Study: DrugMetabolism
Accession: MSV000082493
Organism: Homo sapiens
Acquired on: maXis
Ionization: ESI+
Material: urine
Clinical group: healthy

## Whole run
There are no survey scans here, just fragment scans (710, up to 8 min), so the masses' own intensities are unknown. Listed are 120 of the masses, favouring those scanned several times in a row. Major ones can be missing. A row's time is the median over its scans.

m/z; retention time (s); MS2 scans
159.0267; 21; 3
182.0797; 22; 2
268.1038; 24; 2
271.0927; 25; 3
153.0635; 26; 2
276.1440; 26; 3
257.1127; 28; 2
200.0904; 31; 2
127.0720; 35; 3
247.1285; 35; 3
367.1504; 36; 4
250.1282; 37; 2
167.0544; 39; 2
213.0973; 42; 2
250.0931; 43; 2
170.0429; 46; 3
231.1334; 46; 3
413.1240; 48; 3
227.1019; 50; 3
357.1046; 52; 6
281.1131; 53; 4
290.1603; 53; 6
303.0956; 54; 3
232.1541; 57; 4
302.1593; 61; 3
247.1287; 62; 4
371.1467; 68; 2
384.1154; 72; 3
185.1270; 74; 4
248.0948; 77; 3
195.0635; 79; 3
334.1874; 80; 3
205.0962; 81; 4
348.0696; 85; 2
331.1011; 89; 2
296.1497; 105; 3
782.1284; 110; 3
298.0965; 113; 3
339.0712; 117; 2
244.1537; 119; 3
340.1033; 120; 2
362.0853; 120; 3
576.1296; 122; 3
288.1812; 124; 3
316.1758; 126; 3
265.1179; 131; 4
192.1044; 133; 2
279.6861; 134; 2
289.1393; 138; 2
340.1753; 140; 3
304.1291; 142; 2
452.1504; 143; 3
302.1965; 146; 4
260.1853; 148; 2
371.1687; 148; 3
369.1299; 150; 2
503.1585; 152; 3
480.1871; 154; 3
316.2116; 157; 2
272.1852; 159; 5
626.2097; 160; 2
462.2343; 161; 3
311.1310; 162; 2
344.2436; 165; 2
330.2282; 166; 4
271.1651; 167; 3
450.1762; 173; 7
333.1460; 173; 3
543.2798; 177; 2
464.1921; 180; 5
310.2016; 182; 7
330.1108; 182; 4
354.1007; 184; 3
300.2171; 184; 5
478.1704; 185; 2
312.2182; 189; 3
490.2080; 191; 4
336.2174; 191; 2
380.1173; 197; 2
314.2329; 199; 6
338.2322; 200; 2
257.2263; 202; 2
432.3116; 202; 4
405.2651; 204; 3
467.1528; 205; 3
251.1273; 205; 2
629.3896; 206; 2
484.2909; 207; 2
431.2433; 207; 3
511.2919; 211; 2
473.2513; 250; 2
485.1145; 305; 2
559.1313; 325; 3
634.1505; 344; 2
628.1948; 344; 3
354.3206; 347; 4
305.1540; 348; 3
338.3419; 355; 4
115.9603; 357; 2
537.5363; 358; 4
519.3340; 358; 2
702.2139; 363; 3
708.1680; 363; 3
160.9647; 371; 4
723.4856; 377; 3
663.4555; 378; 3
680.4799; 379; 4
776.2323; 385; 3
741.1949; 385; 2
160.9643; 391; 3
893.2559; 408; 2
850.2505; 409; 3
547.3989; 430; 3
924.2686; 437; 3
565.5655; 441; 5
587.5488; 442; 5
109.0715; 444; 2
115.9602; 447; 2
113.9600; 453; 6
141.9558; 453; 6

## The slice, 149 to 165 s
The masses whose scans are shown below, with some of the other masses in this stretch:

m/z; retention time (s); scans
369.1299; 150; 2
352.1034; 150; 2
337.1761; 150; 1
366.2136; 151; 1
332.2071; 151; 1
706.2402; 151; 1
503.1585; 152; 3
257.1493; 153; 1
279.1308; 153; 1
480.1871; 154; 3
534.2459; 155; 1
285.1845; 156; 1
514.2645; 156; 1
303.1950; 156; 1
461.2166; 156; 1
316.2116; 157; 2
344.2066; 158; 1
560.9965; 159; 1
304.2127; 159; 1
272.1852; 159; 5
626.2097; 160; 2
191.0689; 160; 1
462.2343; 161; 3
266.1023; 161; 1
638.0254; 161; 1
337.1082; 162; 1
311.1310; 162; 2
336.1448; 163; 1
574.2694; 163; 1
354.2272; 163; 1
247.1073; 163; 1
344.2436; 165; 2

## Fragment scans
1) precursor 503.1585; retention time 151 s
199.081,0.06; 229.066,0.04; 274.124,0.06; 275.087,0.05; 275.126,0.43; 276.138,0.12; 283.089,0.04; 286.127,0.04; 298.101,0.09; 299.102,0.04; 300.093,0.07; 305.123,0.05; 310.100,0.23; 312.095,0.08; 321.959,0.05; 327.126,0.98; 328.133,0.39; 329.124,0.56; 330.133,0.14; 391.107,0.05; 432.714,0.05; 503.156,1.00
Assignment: Precursor loses C6H8O6 to 327.126. Tentatively O=C(O)C1OC(Oc2cnc3c(c2)CCc2cc(Cl)ccc2C3=C2CCNCC2)C(O)C(O)C1O or a related isomer (C25H27ClN2O7, [M+H]+). Estimated probability 0.51.

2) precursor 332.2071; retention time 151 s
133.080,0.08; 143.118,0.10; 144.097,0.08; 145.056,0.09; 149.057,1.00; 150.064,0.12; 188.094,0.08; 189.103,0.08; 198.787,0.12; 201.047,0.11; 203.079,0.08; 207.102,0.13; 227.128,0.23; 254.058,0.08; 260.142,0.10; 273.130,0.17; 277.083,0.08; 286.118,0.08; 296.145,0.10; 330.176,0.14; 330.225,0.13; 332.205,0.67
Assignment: Ion formula probably C16H30NO6+. This scan alone may not settle the call. Much of the strong signal is not assigned to this ion.

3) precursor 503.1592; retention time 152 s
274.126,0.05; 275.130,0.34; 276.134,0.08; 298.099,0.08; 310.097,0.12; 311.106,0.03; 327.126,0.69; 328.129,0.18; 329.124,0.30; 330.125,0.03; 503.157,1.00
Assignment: Precursor loses C6H8O6 to 327.126. Tentatively O=C(O)C1OC(Oc2cnc3c(c2)CCc2cc(Cl)ccc2C3=C2CCNCC2)C(O)C(O)C1O or a related isomer (C25H27ClN2O7, [M+H]+). Estimated probability 0.52.

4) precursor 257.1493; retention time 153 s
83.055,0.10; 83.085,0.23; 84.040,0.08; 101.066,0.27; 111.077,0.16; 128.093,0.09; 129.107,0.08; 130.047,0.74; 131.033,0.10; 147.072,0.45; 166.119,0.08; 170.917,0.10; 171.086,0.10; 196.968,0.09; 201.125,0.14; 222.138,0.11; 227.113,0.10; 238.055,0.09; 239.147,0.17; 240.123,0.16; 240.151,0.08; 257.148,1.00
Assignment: Precursor loses NH3 to 240.123. Likely formula C12H20N2O4 ([M+H]+, ion C12H21N2O4+).

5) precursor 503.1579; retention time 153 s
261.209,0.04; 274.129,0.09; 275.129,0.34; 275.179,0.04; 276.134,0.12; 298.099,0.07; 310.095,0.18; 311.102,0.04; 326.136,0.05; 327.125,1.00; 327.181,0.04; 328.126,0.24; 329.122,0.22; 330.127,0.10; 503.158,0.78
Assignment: Precursor loses C6H8O6 to 327.125. Tentatively O=C(O)C1OC(Oc2cnc3c(c2)CCc2cc(Cl)ccc2C3=C2CCNCC2)C(O)C(O)C1O or a related isomer (C25H27ClN2O7, [M+H]+). Estimated probability 0.50.

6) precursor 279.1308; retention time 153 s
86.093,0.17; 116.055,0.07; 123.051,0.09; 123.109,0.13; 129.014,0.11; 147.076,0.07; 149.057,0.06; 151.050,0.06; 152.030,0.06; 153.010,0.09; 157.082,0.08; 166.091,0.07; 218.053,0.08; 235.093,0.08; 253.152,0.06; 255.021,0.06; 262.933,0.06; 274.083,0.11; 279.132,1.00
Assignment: Comes out with scan 4, and the two masses fit one molecule, C12H20N2O4, as [M+H]+ there and [M+Na]+ here. That would make the ion C12H20N2NaO4+.

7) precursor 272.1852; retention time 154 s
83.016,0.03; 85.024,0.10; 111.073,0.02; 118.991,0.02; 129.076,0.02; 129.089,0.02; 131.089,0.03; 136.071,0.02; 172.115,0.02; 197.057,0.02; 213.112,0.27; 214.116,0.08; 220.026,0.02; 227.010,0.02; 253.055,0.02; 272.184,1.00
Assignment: Precursor loses C3H9N to 213.112. Ion formula probably C14H26NO4+. Estimated probability 0.78.

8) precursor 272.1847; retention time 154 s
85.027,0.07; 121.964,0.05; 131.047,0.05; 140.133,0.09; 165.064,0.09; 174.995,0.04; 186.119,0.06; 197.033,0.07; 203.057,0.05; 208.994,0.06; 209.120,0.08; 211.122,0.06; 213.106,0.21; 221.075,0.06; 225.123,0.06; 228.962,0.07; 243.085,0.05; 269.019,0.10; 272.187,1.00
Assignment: Composition C14H26NO4+; not identified further. This scan alone may not settle the call.

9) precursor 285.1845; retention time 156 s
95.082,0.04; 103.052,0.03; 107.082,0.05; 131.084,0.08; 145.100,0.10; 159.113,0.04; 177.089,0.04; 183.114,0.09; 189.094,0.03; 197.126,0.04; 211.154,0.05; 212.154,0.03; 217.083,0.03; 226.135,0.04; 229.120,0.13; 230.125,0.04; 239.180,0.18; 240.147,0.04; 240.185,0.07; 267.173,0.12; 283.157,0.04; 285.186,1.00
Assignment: Composition C19H25O2+; not identified further. Estimated probability 0.99.

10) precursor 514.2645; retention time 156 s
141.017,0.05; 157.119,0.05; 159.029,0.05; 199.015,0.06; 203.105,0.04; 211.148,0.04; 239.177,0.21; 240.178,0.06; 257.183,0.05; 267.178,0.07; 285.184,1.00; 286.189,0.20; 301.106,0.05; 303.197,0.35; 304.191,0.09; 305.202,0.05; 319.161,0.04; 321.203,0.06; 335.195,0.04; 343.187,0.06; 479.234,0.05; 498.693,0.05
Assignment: Ion formula probably C25H40NO10+. Estimated probability 0.61.

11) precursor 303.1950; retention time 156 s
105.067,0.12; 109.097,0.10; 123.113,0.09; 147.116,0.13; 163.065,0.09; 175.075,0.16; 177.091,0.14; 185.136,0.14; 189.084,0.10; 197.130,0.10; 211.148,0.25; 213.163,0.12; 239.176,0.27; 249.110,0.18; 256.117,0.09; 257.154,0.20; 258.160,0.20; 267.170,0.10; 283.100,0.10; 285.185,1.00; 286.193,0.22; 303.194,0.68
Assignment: Composition C19H27O3+; not identified further. Estimated probability 0.94.

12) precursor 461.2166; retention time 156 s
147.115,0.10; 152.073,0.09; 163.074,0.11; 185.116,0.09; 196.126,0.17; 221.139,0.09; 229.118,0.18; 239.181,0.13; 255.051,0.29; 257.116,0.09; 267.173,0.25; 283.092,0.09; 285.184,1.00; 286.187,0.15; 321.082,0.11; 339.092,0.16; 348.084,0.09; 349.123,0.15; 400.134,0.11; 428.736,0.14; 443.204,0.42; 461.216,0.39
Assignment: Precursor loses H2O to 443.204, C6H8O6 to 285.184. Ion formula probably C25H33O8+. Estimated probability 0.59.

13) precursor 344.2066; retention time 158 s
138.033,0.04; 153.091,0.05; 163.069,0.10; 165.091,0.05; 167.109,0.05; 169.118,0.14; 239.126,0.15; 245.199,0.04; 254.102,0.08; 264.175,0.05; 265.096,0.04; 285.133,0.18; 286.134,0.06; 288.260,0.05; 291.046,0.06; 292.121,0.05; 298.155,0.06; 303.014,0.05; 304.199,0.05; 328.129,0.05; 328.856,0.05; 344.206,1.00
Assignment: Precursor loses C3H9N to 285.133. Composition C17H30NO6+; not identified further. This scan alone may not settle the call.

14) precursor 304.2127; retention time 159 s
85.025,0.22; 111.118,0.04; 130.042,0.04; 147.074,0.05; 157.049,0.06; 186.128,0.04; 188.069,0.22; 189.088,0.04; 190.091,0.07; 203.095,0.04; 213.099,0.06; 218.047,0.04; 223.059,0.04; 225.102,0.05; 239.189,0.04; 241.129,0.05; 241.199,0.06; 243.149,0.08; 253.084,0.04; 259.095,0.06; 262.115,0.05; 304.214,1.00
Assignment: Ion formula probably C15H30NO5+. This scan alone may not settle the call.

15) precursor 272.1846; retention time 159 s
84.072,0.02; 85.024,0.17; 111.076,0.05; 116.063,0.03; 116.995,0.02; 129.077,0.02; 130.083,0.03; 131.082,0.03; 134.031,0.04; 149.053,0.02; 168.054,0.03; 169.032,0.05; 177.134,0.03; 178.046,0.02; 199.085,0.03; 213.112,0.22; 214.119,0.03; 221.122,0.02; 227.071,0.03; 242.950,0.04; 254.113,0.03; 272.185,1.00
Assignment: Precursor loses C3H9N to 213.112. Likely formula C14H25NO4 ([M+H]+, ion C14H26NO4+).

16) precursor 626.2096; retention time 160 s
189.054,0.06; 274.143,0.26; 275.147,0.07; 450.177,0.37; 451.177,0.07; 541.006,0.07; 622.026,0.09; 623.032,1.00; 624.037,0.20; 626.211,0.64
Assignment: Precursor loses C6H8O6 to 450.177. Likely formula C28H35NO15 ([M+H]+, ion C28H36NO15+).

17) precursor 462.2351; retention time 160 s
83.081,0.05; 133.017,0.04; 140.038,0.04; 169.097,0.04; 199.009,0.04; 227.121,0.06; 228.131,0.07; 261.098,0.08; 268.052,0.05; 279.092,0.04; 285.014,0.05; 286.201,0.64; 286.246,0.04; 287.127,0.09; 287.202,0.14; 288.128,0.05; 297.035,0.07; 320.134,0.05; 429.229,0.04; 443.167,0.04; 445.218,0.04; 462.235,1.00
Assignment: Precursor loses C6H8O6 to 286.201.

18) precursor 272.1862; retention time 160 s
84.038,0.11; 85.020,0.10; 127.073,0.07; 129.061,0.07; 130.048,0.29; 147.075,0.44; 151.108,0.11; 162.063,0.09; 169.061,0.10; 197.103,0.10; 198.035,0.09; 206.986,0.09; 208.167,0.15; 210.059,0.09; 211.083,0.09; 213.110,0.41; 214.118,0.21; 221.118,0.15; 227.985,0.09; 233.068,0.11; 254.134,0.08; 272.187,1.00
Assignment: Precursor loses C3H9N to 213.110, CH2O2 + H2O to 208.167. Ion formula probably C14H26NO4+. This scan alone may not settle the call.

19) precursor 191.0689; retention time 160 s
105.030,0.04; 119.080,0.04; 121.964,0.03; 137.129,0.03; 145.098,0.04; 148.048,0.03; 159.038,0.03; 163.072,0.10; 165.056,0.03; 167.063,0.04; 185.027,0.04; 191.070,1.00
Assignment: Ion formula probably C11H11O3+. May be an in-source fragment.

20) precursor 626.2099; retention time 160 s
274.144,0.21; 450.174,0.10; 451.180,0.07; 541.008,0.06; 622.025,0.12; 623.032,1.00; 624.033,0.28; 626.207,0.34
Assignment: Precursor loses C6H8O6 to 450.174. Likely formula C28H35NO15 ([M+H]+, ion C28H36NO15+). Much of the strong signal is not assigned to this ion.

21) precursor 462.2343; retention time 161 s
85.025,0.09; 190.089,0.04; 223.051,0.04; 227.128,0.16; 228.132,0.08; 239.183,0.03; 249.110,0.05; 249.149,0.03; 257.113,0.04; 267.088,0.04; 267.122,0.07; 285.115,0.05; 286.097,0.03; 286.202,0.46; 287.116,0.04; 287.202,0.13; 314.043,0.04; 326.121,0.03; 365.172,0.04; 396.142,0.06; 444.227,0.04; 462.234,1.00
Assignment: Precursor loses C6H8O6 to 286.202. Ion formula probably C21H36NO10+. May be an in-source fragment. Estimated probability 0.66.

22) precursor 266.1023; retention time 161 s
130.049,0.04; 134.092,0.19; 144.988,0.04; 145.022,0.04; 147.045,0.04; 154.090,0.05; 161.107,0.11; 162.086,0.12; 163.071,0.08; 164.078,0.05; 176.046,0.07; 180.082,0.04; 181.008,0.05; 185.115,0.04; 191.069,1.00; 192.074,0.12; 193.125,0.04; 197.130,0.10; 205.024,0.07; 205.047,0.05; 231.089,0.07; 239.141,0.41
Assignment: Precursor loses C2H5NO2 to 191.069. Ion formula probably C13H16NO5+.

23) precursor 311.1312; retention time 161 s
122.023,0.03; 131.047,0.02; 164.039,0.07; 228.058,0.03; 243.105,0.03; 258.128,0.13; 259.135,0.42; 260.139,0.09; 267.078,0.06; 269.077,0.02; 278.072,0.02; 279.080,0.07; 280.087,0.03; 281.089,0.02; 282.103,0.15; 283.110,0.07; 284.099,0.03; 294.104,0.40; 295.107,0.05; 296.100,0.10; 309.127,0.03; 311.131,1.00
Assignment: Precursor loses NH3 to 294.104. Likely Desloratadine, Clc1ccc2c(c1)CCc1cccnc1C2=C1CCNCC1 (C19H19ClN2, [M+H]+). Estimated probability 0.80.
Candidates for C19H19ClN2 [M+H]+, with the chance of each: Desloratadine, Clc1ccc2c(c1)CCc1cccnc1C2=C1CCNCC1, p=80%; Clc1ccc2c(c1)CCc1ccncc1C2=C1CCNCC1, p=4%; other, p=16%

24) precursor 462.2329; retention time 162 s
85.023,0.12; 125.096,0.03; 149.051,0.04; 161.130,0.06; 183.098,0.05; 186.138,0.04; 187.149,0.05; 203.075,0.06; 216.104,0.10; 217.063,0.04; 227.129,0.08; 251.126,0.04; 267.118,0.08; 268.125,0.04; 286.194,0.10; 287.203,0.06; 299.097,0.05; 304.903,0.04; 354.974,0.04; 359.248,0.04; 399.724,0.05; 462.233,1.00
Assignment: Ion formula probably C21H36NO10+. May be an in-source fragment.

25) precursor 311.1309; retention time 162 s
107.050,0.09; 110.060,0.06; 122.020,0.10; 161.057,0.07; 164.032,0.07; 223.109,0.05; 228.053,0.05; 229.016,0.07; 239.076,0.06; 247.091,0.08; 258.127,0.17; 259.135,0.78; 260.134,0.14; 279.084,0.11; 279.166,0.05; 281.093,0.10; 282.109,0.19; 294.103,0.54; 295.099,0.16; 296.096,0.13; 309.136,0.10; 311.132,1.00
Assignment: Precursor loses NH3 to 294.103. Tentatively Desloratadine, Clc1ccc2c(c1)CCc1cccnc1C2=C1CCNCC1 (C19H19ClN2, [M+H]+). Estimated probability 0.58.
Candidates for C19H19ClN2 [M+H]+, with the chance of each: Desloratadine, Clc1ccc2c(c1)CCc1cccnc1C2=C1CCNCC1, p=58%; Clc1ccc2c(c1)C(=C1CCNCC1)c1ncccc1CC2, p=7%; Clc1cccc2c1CCc1cccnc1C2=C1CCNCC1, p=4%; other, p=31%

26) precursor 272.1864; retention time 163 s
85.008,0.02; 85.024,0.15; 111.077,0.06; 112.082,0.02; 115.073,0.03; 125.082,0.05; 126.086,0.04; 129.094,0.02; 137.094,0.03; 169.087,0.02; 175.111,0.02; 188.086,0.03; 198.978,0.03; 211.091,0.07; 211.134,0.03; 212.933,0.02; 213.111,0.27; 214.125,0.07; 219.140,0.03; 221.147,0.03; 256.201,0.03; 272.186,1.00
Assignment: Precursor loses C3H9N to 213.111. Ion formula probably C14H26NO4+. This scan alone may not settle the call.

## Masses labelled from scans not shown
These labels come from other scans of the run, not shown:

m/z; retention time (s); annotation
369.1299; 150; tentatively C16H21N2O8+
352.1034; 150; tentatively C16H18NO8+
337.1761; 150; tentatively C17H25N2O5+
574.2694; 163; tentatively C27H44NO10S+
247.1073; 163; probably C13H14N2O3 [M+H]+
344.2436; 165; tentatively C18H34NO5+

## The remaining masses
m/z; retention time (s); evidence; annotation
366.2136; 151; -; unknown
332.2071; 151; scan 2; tentatively C16H30NO6+ (the spectrum may be mixed)
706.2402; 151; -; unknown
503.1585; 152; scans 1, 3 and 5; tentatively O=C(O)C1OC(Oc2cnc3c(c2)CCc2cc(Cl)ccc2C3=C2CCNCC2)C(O)C(O)C1O or an isomer, C25H27ClN2O7 [M+H]+
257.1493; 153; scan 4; probably C12H20N2O4 [M+H]+
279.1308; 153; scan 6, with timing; probably [M+Na]+ of the molecule that gives 257.1493 (C12H20N2O4)
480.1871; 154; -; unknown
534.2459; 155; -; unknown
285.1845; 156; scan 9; C19H25O2+
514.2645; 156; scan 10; tentatively C25H40NO10+
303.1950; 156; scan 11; C19H27O3+
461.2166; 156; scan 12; tentatively C25H33O8+
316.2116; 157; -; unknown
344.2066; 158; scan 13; probably C17H30NO6+
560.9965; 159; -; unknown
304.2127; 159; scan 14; tentatively C15H30NO5+
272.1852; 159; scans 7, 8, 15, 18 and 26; probably C14H25NO4 [M+H]+
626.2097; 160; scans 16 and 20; probably C28H35NO15 [M+H]+
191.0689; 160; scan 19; tentatively C11H11O3+
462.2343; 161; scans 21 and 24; tentatively C21H36NO10+
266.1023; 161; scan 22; tentatively C13H16NO5+
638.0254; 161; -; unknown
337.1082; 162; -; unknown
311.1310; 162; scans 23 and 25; likely Desloratadine, C19H19ClN2 [M+H]+
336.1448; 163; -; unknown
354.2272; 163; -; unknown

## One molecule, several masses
- At 153 s, 2 masses probably come from one molecule, C12H20N2O4: 257.1493 [M+H]+ and 279.1308 [M+Na]+.